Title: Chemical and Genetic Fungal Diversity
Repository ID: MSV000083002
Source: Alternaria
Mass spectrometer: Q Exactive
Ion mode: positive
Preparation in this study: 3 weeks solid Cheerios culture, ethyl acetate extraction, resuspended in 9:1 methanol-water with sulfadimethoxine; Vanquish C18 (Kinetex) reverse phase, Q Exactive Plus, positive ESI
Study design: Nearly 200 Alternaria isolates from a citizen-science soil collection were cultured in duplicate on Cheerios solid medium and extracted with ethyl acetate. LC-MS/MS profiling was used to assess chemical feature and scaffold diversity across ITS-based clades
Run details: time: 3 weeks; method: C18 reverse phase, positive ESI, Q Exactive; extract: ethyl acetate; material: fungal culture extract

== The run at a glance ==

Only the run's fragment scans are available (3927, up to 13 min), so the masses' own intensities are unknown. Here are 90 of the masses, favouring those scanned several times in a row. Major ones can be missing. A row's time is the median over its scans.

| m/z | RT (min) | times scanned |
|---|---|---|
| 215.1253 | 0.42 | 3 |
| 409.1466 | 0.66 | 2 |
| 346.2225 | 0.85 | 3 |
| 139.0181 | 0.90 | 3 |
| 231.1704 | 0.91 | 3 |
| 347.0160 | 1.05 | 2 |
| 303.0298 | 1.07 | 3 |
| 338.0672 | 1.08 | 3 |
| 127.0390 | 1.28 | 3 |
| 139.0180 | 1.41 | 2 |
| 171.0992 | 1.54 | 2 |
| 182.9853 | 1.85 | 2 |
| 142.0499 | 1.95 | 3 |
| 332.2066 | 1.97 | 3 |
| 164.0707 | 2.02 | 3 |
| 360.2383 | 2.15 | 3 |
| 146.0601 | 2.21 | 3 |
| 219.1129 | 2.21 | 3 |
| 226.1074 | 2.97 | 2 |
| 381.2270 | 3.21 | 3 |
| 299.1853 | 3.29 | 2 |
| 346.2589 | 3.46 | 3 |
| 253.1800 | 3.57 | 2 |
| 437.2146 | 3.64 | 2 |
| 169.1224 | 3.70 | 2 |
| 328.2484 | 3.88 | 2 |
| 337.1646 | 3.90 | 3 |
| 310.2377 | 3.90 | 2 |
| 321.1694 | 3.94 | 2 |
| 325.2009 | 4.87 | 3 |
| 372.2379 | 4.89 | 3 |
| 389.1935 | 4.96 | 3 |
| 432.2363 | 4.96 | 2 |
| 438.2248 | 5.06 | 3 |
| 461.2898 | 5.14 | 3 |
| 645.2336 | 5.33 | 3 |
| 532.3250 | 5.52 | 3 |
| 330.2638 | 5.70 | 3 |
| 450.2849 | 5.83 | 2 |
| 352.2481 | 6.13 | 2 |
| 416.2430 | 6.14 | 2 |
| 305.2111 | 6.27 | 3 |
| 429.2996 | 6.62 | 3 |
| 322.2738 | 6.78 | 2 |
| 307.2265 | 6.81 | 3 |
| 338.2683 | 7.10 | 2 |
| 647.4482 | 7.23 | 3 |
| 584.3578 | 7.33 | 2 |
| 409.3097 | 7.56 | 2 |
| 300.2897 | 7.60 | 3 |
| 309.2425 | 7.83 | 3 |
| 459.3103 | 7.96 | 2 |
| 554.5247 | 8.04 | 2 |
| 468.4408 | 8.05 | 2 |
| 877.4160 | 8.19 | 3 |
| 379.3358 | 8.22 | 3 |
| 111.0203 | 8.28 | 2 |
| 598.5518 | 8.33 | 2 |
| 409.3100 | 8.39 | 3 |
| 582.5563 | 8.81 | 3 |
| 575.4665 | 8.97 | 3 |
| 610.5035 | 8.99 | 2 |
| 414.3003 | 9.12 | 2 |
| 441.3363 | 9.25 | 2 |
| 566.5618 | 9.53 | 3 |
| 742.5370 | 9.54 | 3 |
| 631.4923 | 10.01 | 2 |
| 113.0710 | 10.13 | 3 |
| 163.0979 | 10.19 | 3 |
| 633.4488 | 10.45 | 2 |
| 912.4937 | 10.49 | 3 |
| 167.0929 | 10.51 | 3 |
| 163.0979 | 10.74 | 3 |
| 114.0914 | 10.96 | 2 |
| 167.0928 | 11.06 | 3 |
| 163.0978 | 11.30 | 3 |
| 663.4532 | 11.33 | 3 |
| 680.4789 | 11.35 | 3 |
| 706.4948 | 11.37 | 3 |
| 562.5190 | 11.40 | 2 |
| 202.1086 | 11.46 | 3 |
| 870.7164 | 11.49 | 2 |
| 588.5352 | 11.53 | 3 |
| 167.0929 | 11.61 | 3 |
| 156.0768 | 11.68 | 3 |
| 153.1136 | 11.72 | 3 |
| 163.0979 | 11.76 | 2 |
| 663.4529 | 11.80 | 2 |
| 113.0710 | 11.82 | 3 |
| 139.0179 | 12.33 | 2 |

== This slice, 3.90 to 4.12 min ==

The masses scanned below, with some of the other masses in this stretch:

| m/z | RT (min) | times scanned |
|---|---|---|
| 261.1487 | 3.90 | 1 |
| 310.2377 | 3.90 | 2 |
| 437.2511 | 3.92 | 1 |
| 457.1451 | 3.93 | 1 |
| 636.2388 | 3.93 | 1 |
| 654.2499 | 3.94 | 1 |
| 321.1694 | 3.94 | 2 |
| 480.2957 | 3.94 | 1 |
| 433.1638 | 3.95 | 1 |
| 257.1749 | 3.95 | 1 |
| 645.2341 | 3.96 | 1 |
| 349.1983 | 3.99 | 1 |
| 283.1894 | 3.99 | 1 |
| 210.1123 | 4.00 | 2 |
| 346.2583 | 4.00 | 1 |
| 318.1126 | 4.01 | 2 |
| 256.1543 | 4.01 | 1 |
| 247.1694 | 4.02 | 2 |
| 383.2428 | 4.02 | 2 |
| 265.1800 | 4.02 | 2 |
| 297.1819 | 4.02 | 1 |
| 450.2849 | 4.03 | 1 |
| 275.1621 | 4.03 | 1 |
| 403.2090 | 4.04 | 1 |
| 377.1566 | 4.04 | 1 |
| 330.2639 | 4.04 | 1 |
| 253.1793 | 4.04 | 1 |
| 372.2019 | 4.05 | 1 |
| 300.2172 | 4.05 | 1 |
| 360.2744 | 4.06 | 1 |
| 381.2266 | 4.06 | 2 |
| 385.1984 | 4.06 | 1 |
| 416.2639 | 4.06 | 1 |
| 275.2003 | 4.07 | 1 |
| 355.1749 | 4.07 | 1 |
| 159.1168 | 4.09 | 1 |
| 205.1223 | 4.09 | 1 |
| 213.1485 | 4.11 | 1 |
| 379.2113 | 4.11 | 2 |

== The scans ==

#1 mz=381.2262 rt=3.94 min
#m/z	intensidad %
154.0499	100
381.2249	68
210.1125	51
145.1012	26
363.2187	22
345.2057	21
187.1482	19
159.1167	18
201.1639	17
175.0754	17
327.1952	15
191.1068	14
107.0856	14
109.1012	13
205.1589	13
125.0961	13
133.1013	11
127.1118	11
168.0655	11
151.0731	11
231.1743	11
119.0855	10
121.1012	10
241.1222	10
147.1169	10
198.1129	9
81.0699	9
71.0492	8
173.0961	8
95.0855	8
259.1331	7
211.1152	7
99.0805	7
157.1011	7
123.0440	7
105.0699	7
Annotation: Losses from the precursor: 2 H2O to 345.2057, 3 H2O to 327.1952, C6H12O6 to 201.1639. Low-mass fragments fit 168.0655 C8H10NO3+, 159.1167 C12H15+, 157.1011 C12H13+, 154.0499 C7H8NO3+, 145.1012 C11H13+, 127.1118 C8H15O+, 125.0961 C8H13O+, 123.0440 C7H7O2+, 119.0855 C9H11+, 109.1012 C8H13+, 107.0856 C8H11+, 105.0699 C8H9+, 99.0805 C6H11O+, 95.0855 C7H11+, 81.0699 C6H9+, 71.0492 C4H7O+.

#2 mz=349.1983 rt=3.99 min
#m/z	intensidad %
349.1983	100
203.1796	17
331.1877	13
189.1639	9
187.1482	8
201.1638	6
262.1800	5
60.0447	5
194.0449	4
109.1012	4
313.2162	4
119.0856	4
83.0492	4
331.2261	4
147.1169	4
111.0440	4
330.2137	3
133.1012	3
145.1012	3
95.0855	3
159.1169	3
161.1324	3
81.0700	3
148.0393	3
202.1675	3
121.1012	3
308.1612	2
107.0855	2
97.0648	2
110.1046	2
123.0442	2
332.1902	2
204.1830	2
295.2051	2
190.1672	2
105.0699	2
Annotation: C18H30NaO5+; most likely C18H30O5 as [M+Na]+. No structure assigned. This scan alone may not settle the call. Estimated probability 0.92.
Peaks:
- 81.0700 C6H9+
- 83.0492 C5H7O+
- 95.0855 C7H11+
- 97.0648 C6H9O+
- 105.0699 C8H9+
- 107.0855 C8H11+
- 109.1012 C8H13+
- 111.0440 C6H7O2+
- 119.0856 C9H11+
- 123.0442 C7H7O2+
- 145.1012 C11H13+
- 159.1169 C12H15+
- 161.1324 C12H17+ (loss of C6H13NaO5)
- 187.1482 C14H19+
- 189.1639 C14H21+ (loss of C4H9NaO5)
- 201.1638 C15H21+
- 203.1796 C15H23+ (loss of C3H7NaO5)
- 331.1877 C18H28NaO4+ (loss of H2O)
- 349.1983 precursor
Candidates for C18H30O5 [M+Na]+, with the chance of each:
- 2,3-Dinor-PGE1, CCCCCC(O)C=CC1C(O)CC(=O)C1CCCCC(=O)O (0.06)
- 16-D1c-PhytoP, CCC(O)C=CC1C(=O)CC(O)C1CCCCCCCC(=O)O (0.06)
- not listed (0.88)

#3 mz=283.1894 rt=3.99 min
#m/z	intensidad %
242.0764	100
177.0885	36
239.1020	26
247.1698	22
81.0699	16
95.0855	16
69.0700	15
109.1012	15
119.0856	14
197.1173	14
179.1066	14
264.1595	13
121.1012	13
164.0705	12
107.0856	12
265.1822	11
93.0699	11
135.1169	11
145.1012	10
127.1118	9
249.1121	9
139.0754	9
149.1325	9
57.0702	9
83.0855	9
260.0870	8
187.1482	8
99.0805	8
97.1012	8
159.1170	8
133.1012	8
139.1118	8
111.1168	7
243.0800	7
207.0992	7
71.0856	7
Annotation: Tentative composition C16H27O4+. This scan alone may not settle the call.

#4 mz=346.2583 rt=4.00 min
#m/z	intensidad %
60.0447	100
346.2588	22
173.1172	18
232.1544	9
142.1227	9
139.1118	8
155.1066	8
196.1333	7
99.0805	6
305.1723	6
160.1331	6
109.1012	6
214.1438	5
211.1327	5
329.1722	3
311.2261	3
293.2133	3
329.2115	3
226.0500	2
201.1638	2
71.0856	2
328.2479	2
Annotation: C18H36NO5+; most likely C18H35NO5 as [M+H]+. No structure assigned. This scan alone may not settle the call. Estimated probability 0.72.
Peaks:
- 60.0447 C2H6NO+
- 99.0805 C6H11O+
- 109.1012 C8H13+
- 139.1118 C9H15O+
- 142.1227 C8H16NO+
- 155.1066 C9H15O2+ (loss of C9H21NO3)
- 160.1331 C8H18NO2+ (loss of C10H18O3)
- 173.1172 C9H17O3+ (loss of C9H19NO2)
- 214.1438 C11H20NO3+ (loss of C7H16O2)
- 232.1544 C11H22NO4+ (loss of C7H14O)
- 346.2588 precursor
Candidates for C18H35NO5 [M+H]+, with the chance of each:
- Curvularide A, CCC(O)CC(C)C(O)C(C)(O)C=CC(=O)NC(CO)C(C)CC (0.15)
- not listed (0.85)

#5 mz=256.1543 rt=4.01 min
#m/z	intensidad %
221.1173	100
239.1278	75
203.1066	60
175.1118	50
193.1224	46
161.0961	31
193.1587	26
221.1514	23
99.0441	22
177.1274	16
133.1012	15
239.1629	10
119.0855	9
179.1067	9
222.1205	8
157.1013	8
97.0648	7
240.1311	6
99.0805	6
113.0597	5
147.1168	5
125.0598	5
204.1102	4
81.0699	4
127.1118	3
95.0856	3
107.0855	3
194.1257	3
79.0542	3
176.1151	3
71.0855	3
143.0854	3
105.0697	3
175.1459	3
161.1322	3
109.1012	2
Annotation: C13H22NO4+; most likely C13H18O4 as [M+NH4]+. No structure assigned. Estimated probability 0.97.
Peaks:
- 97.0648 C6H9O+ (loss of C7H13NO3)
- 99.0441 C5H7O2+ (loss of C8H15NO2)
- 99.0805 C6H11O+ (loss of C7H11NO3)
- 113.0597 C6H9O2+ (loss of C7H13NO2)
- 119.0855 C9H11+ (loss of C4H11NO4)
- 125.0598 C7H9O2+ (loss of C6H13NO2)
- 157.1013 C12H13+
- 161.0961 C11H13O+
- 175.1118 C12H15O+
- 177.1274 C12H17O+ (loss of CH5NO3)
- 179.1067 C11H15O2+ (loss of C2H7NO2)
- 193.1224 C12H17O2+ (loss of CH5NO2)
- 203.1066 C13H15O2+ (loss of 2 H2O + NH3)
- 221.1173 C13H17O3+ (loss of H2O + NH3)
- 239.1278 C13H19O4+ (loss of NH3)
Candidates for C13H18O4 [M+NH4]+, with the chance of each:
- CC12CCC(O)(CC=CC3CC(=O)OC3C1)O2 (0.06)
- CC12CCC(=O)C(CCC(=O)O)C1CCC2=O (0.05)
- not listed (0.89)

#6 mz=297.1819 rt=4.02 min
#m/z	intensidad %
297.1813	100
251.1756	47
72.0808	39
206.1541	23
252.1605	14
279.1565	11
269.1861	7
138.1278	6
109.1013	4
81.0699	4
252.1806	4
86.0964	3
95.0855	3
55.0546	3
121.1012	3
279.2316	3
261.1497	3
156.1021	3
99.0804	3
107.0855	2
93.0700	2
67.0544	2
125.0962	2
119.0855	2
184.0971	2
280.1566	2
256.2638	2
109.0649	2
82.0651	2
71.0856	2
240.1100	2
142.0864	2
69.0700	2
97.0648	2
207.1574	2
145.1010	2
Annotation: Composition C15H25N2O4+; not identified further. Estimated probability 0.99.
Peaks:
- 55.0546 C4H7+
- 67.0544 C5H7+
- 71.0856 C5H11+
- 72.0808 C4H10N+
- 81.0699 C6H9+
- 82.0651 C5H8N+
- 86.0964 C5H12N+
- 93.0700 C7H9+
- 95.0855 C7H11+
- 99.0804 C6H11O+ (loss of C9H14N2O3)
- 107.0855 C8H11+ (loss of C7H14N2O4)
- 109.0649 C7H9O+ (loss of C8H16N2O3)
- 109.1013 C8H13+ (loss of C7H12N2O4)
- 119.0855 C9H11+ (loss of C6H14N2O4)
- 125.0962 C8H13O+ (loss of C7H12N2O3)
- 138.1278 C9H16N+ (loss of C6H9NO4)
- 156.1021 C8H14NO2+ (loss of C7H11NO2)
- 184.0971 C9H14NO3+ (loss of C6H11NO)
- 206.1541 C13H20NO+ (loss of C2H5NO3)
- 251.1756 C14H23N2O2+ (loss of CH2O2)
- 269.1861 C14H25N2O3+ (loss of CO)
- 297.1813 precursor

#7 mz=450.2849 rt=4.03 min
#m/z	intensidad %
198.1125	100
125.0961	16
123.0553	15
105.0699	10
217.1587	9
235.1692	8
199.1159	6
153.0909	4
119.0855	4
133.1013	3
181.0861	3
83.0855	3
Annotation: Tentative composition C25H40NO6+. Estimated probability 0.74.
Peaks:
- 105.0699 C8H9+
- 125.0961 C8H13O+
- 198.1125 C10H16NO3+
- 217.1587 C15H21O+
- 235.1692 C15H23O2+

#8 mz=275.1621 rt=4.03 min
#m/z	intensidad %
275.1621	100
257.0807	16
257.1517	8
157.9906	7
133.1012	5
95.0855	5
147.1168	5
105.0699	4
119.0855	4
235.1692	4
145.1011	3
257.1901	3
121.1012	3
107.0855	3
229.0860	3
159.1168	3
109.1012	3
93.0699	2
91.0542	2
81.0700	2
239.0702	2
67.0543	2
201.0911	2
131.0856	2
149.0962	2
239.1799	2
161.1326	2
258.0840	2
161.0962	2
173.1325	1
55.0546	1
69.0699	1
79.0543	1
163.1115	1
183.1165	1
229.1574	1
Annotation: C15H24NaO3+; most likely C15H24O3 as [M+Na]+. No structure assigned. Another ion of the same compound would help confirm this. Estimated probability 0.89.
Peaks:
- 55.0546 C4H7+
- 67.0543 C5H7+
- 69.0699 C5H9+
- 79.0543 C6H7+ (loss of C9H17NaO3)
- 81.0700 C6H9+ (loss of C9H15NaO3)
- 91.0542 C7H7+ (loss of C8H17NaO3)
- 93.0699 C7H9+ (loss of C8H15NaO3)
- 95.0855 C7H11+ (loss of C8H13NaO3)
- 105.0699 C8H9+ (loss of C7H15NaO3)
- 107.0855 C8H11+ (loss of C7H13NaO3)
- 109.1012 C8H13+ (loss of C7H11NaO3)
- 119.0855 C9H11+ (loss of C6H13NaO3)
- 131.0856 C10H11+
- 145.1011 C11H13+
- 149.0962 C10H13O+ (loss of C5H11NaO2)
- 159.1168 C12H15+
- 161.0962 C11H13O+
- 161.1326 C12H17+ (loss of C3H7NaO3)
- 163.1115 C11H15O+ (loss of C4H9NaO2)
- 173.1325 C13H17+
- 183.1165 C14H15+
- 235.1692 C15H23O2+ (loss of HNaO)
- 257.1517 C15H22NaO2+ (loss of H2O)
- 275.1621 precursor

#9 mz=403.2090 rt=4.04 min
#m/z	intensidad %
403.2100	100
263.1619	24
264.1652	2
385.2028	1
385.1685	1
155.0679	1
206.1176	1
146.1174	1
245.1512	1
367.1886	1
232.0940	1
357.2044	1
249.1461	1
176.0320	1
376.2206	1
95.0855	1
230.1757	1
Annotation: C21H32NaO6+; most likely C21H32O6 as [M+Na]+. No structure assigned. Estimated probability 0.84.
Peaks:
- 155.0679 C6H12NaO3+
- 263.1619 C14H24NaO3+ (loss of C7H8O3)
- 403.2100 precursor

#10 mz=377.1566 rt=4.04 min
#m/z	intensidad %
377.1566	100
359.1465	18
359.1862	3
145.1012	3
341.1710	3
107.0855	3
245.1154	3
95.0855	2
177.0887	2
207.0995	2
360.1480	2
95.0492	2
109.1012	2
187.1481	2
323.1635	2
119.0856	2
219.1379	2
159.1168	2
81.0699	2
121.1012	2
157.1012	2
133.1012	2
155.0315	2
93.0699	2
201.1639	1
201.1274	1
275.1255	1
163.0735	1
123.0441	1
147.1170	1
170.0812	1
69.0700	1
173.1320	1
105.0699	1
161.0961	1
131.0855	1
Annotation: C18H26NaO7+; most likely C18H26O7 as [M+Na]+. No structure assigned. Estimated probability 0.96.
Peaks:
- 69.0700 C5H9+
- 81.0699 C6H9+
- 93.0699 C7H9+
- 95.0492 C6H7O+
- 95.0855 C7H11+
- 105.0699 C8H9+
- 107.0855 C8H11+
- 109.1012 C8H13+
- 119.0856 C9H11+
- 123.0441 C7H7O2+
- 131.0855 C10H11+
- 145.1012 C11H13+
- 155.0315 C5H8NaO4+
- 157.1012 C12H13+
- 159.1168 C12H15+
- 161.0961 C11H13O+
- 163.0735 C8H12NaO2+
- 173.1320 C13H17+
- 177.0887 C9H14NaO2+
- 187.1481 C14H19+ (loss of C4H7NaO7)
- 201.1274 C14H17O+ (loss of C4H9NaO6)
- 201.1639 C15H21+ (loss of C3H5NaO7)
- 207.0995 C10H16NaO3+ (loss of C8H10O4)
- 219.1379 C14H19O2+ (loss of C4H7NaO5)
- 245.1154 C13H18NaO3+ (loss of C5H8O4)
- 275.1255 C14H20NaO4+ (loss of C4H6O3)
- 359.1465 C18H24NaO6+ (loss of H2O)
- 377.1566 precursor

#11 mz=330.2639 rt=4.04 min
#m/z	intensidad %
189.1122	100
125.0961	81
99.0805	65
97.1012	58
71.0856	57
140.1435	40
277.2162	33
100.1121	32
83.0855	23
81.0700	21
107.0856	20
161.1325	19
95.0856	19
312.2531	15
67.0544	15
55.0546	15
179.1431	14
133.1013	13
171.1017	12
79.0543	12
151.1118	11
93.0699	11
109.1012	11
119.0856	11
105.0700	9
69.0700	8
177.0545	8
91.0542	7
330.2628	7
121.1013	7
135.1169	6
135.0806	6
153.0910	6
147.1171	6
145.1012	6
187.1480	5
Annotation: Composition C18H36NO4+; not identified further. Estimated probability 1.00.
Peaks:
- 55.0546 C4H7+
- 67.0544 C5H7+
- 69.0700 C5H9+
- 71.0856 C5H11+
- 79.0543 C6H7+
- 81.0700 C6H9+
- 83.0855 C6H11+
- 91.0542 C7H7+
- 93.0699 C7H9+
- 95.0856 C7H11+
- 97.1012 C7H13+
- 99.0805 C6H11O+
- 105.0700 C8H9+
- 107.0856 C8H11+
- 109.1012 C8H13+
- 119.0856 C9H11+
- 125.0961 C8H13O+
- 135.0806 C9H11O+
- 145.1012 C11H13+
- 151.1118 C10H15O+
- 153.0910 C9H13O2+
- 161.1325 C12H17+
- 171.1017 C9H15O3+ (loss of C9H21NO)
- 179.1431 C12H19O+
- 189.1122 C9H17O4+ (loss of C9H19N)
- 277.2162 C18H29O2+ (loss of 2 H2O + NH3)
- 312.2531 C18H34NO3+ (loss of H2O)
- 330.2628 precursor

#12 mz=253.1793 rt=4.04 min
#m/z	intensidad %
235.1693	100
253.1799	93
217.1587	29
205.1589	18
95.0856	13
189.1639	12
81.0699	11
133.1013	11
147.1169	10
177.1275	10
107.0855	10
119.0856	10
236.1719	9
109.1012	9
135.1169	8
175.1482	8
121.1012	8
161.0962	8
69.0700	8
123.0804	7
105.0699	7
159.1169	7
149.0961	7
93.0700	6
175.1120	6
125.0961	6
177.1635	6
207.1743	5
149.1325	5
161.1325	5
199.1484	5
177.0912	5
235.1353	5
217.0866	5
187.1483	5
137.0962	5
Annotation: Appears at about the same time as scan 8, and the two masses fit one molecule, C15H24O3, as [M+Na]+ there and [M+H]+ here. So this ion is probably C15H25O3+.
Peaks:
- 69.0700 C5H9+ (loss of C10H16O3)
- 81.0699 C6H9+ (loss of C9H16O3)
- 93.0700 C7H9+ (loss of C8H16O3)
- 95.0856 C7H11+ (loss of C8H14O3)
- 105.0699 C8H9+ (loss of C7H16O3)
- 107.0855 C8H11+ (loss of C7H14O3)
- 109.1012 C8H13+ (loss of C7H12O3)
- 119.0856 C9H11+ (loss of C6H14O3)
- 123.0804 C8H11O+ (loss of C7H14O2)
- 125.0961 C8H13O+ (loss of C7H12O2)
- 137.0962 C9H13O+ (loss of C6H12O2)
- 149.0961 C10H13O+ (loss of C5H12O2)
- 149.1325 C11H17+ (loss of C4H8O3)
- 159.1169 C12H15+
- 161.1325 C12H17+ (loss of C3H8O3)
- 175.1120 C12H15O+
- 175.1482 C13H19+ (loss of C2H6O3)
- 177.1275 C12H17O+ (loss of C3H8O2)
- 177.1635 C13H21+ (loss of C2H4O3)
- 187.1483 C14H19+
- 189.1639 C14H21+ (loss of CH2O2 + H2O)
- 199.1484 C15H19+ (loss of 3 H2O)
- 205.1589 C14H21O+ (loss of CH4O2)
- 207.1743 C14H23O+ (loss of CH2O2)
- 217.1587 C15H21O+ (loss of 2 H2O)
- 235.1693 C15H23O2+ (loss of H2O)
- 253.1799 precursor

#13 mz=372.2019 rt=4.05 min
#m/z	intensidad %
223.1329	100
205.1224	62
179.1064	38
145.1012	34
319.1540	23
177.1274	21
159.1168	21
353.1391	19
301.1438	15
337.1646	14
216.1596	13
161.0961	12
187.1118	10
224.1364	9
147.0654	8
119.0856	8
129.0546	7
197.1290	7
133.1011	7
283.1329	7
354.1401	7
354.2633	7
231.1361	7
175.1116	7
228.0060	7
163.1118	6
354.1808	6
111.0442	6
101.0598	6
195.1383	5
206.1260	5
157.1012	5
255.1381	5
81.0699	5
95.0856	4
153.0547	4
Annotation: Appears at about the same time as scan 10, and the two masses fit one molecule, C18H26O7, as [M+Na]+ there and [M+NH4]+ here. That would make the ion C18H30NO7+.
Peaks:
- 81.0699 C6H9+
- 95.0856 C7H11+
- 101.0598 C5H9O2+
- 111.0442 C6H7O2+
- 119.0856 C9H11+
- 129.0546 C6H9O3+
- 145.1012 C11H13+
- 147.0654 C6H11O4+
- 153.0547 C8H9O3+
- 157.1012 C12H13+
- 159.1168 C12H15+
- 161.0961 C11H13O+
- 163.1118 C11H15O+
- 175.1116 C12H15O+ (loss of C6H15NO6)
- 177.1274 C12H17O+ (loss of C6H13NO6)
- 179.1064 C11H15O2+ (loss of C7H15NO5)
- 187.1118 C13H15O+
- 195.1383 C12H19O2+ (loss of C6H11NO5)
- 205.1224 C13H17O2+ (loss of C5H13NO5)
- 216.1596 C11H22NO3+ (loss of C7H8O4)
- 223.1329 C13H19O3+ (loss of C5H11NO4)
- 255.1381 C17H19O2+
- 283.1329 C18H19O3+
- 301.1438 C18H21O4+
- 319.1540 C18H23O5+ (loss of 2 H2O + NH3)
- 337.1646 C18H25O6+ (loss of H2O + NH3)

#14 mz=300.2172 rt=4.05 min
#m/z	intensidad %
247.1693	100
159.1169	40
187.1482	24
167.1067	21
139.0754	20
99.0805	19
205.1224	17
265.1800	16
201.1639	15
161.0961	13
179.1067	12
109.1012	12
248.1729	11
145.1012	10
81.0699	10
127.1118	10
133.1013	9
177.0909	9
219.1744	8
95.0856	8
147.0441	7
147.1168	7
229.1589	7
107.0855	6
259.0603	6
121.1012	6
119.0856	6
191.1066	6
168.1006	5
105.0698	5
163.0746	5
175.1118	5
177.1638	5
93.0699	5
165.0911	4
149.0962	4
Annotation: C16H30NO4+; most likely C16H26O4 as [M+NH4]+. No structure assigned. Estimated probability 0.99.
Peaks:
- 81.0699 C6H9+
- 93.0699 C7H9+
- 95.0856 C7H11+
- 99.0805 C6H11O+
- 105.0698 C8H9+
- 107.0855 C8H11+ (loss of C8H19NO4)
- 109.1012 C8H13+ (loss of C8H17NO4)
- 119.0856 C9H11+
- 127.1118 C8H15O+ (loss of C8H15NO3)
- 139.0754 C8H11O2+ (loss of C8H19NO2)
- 145.1012 C11H13+
- 147.0441 C9H7O2+
- 149.0962 C10H13O+
- 159.1169 C12H15+
- 161.0961 C11H13O+
- 163.0746 C10H11O2+
- 165.0911 C10H13O2+
- 167.1067 C10H15O2+ (loss of C6H15NO2)
- 177.1638 C13H21+ (loss of C3H9NO4)
- 187.1482 C14H19+
- 201.1639 C15H21+
- 205.1224 C13H17O2+
- 219.1744 C15H23O+
- 229.1589 C16H21O+
- 247.1693 C16H23O2+ (loss of 2 H2O + NH3)
- 265.1800 C16H25O3+ (loss of H2O + NH3)
Candidates for C16H26O4 [M+NH4]+, with the chance of each:
- CC12CCC3C(C)(C)C(O)CC(O)C3(C)C1CC(=O)O2 (0.11)
- CC12CC(O)C3C(C)(C)C(O)CCC3(C)C1CC(=O)O2 (0.06)
- not listed (0.83)

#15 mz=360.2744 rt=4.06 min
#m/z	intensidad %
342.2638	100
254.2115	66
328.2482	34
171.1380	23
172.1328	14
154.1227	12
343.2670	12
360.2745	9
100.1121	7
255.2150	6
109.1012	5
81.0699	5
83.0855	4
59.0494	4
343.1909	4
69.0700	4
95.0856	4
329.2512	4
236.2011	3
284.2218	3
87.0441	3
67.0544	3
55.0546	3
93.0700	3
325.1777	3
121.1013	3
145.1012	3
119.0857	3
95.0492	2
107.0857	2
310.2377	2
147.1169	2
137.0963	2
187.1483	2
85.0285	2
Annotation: C19H38NO5+; most likely C19H37NO5 as [M+H]+. No structure assigned. Estimated probability 0.95.
Peaks:
- 59.0494 C3H7O+
- 81.0699 C6H9+
- 83.0855 C6H11+
- 100.1121 C6H14N+
- 109.1012 C8H13+
- 154.1227 C9H16NO+
- 171.1380 C10H19O2+ (loss of C9H19NO3)
- 172.1328 C9H18NO2+ (loss of C10H20O3)
- 254.2115 C15H28NO2+ (loss of C4H10O3)
- 328.2482 C18H34NO4+ (loss of CH4O)
- 342.2638 C19H36NO4+ (loss of H2O)
- 360.2745 precursor

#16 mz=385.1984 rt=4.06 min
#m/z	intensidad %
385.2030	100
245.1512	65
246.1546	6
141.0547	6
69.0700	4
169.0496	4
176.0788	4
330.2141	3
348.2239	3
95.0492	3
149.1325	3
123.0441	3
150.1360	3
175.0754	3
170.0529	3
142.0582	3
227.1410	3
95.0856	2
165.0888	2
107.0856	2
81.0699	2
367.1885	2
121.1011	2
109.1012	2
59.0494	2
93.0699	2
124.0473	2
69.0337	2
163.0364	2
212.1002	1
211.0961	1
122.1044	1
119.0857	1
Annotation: Low-mass fragments fit 169.0496 C8H9O4+, 141.0547 C7H9O3+, 69.0700 C5H9+. Tentative formulas, best first: C21H30NaO5+ 0.09.

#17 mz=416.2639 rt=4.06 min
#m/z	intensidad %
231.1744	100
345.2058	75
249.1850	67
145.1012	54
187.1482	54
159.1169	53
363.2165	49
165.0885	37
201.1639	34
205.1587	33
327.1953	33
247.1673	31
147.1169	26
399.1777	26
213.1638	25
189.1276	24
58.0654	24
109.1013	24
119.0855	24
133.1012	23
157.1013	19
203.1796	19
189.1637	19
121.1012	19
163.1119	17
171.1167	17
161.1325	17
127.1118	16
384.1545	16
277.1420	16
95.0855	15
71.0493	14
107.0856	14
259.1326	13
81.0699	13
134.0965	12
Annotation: Composition C21H38NO7+; not identified further. Estimated probability 0.93.
Peaks:
- 71.0493 C4H7O+
- 81.0699 C6H9+
- 95.0855 C7H11+
- 107.0856 C8H11+
- 109.1013 C8H13+
- 119.0855 C9H11+
- 127.1118 C8H15O+
- 145.1012 C11H13+
- 157.1013 C12H13+
- 159.1169 C12H15+
- 161.1325 C12H17+
- 163.1119 C11H15O+
- 171.1167 C13H15+
- 187.1482 C14H19+
- 189.1276 C13H17O+
- 189.1637 C14H21+
- 201.1639 C15H21+
- 203.1796 C15H23+
- 205.1587 C14H21O+
- 213.1638 C16H21+
- 249.1850 C16H25O2+ (loss of C5H13NO5)
- 327.1953 C21H27O3+
- 345.2058 C21H29O4+
- 363.2165 C21H31O5+ (loss of 2 H2O + NH3)

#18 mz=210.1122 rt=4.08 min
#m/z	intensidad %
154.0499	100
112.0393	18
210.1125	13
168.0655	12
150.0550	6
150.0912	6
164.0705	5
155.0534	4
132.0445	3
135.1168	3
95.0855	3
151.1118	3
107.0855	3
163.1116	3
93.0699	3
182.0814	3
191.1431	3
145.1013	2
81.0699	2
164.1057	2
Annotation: C11H16NO3+; most likely C11H15NO3 as [M+H]+. No structure assigned. Estimated probability 0.89.
Peaks:
- 112.0393 C5H6NO2+ (loss of C6H10O)
- 150.0550 C8H8NO2+ (loss of C3H8O)
- 150.0912 C9H12NO+ (loss of C2H4O2)
- 154.0499 C7H8NO3+ (loss of C4H8)
- 164.0705 C9H10NO2+ (loss of C2H6O)
- 168.0655 C8H10NO3+ (loss of C3H6)
- 210.1125 precursor

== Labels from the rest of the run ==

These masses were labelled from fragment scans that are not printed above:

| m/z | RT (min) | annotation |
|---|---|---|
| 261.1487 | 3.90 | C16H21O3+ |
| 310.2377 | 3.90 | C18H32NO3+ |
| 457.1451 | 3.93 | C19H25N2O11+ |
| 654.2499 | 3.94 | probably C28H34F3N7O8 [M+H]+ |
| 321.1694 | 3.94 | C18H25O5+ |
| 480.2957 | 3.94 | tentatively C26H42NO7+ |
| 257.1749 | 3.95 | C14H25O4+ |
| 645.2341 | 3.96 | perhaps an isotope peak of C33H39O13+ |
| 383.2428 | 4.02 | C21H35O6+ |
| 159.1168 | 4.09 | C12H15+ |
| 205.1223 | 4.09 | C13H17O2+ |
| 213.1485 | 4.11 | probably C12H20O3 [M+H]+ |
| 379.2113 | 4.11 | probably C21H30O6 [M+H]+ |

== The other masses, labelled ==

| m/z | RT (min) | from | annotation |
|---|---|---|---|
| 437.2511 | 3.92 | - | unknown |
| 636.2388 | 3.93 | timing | probably [M+H-H2O]+ of the molecule that gives 654.2499 (C28H34F3N7O8) |
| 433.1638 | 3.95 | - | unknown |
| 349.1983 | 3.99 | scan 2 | probably C18H30O5 [M+Na]+ |
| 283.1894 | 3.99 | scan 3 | tentatively C16H27O4+ |
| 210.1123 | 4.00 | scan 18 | probably C11H15NO3 [M+H]+ |
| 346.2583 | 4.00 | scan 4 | probably C18H35NO5 [M+H]+ |
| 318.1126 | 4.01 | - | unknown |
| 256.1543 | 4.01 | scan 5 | probably C13H18O4 [M+NH4]+ |
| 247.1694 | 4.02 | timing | probably [M+H-2H2O]+ of the molecule that gives 300.2172 (C16H26O4) |
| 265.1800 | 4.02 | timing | probably [M+H-H2O]+ of the molecule that gives 300.2172 (C16H26O4) |
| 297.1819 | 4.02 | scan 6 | C15H25N2O4+ |
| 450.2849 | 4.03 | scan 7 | tentatively C25H40NO6+ |
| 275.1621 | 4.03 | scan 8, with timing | probably [M+Na]+ of the molecule that gives 253.1793 (C15H24O3) |
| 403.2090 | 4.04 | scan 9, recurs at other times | probably C21H32O6 [M+Na]+ (perhaps background, or a peak's tail) |
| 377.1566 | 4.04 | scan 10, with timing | probably [M+Na]+ of the molecule that gives 372.2019 (C18H26O7) |
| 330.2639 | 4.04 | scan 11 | C18H36NO4+ |
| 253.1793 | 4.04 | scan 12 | probably C15H24O3 [M+H]+ |
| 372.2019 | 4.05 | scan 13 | probably C18H26O7 [M+NH4]+ |
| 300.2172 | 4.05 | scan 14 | probably C16H26O4 [M+NH4]+ |
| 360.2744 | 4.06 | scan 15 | probably C19H37NO5 [M+H]+ |
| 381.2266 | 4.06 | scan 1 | unknown |
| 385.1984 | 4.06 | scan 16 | unknown |
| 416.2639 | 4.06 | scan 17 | C21H38NO7+ |
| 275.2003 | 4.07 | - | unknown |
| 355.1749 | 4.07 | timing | probably [M+H]+ of the molecule that gives 372.2019 (C18H26O7) |

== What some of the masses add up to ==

- At 3.94 min, 2 masses probably come from one molecule, C28H34F3N7O8: 654.2499 [M+H]+ and 636.2388 [M+H-H2O]+.
- At 4.04 min, 2 masses probably come from one molecule, C15H24O3: 253.1793 [M+H]+ and 275.1621 [M+Na]+.
- At 4.05 min, 3 masses probably come from one molecule, C18H26O7: 372.2019 [M+NH4]+, 355.1749 [M+H]+ and 377.1566 [M+Na]+.
- At 4.05 min, 3 masses probably come from one molecule, C16H26O4: 300.2172 [M+NH4]+, 265.1800 [M+H-H2O]+ and 247.1694 [M+H-2H2O]+.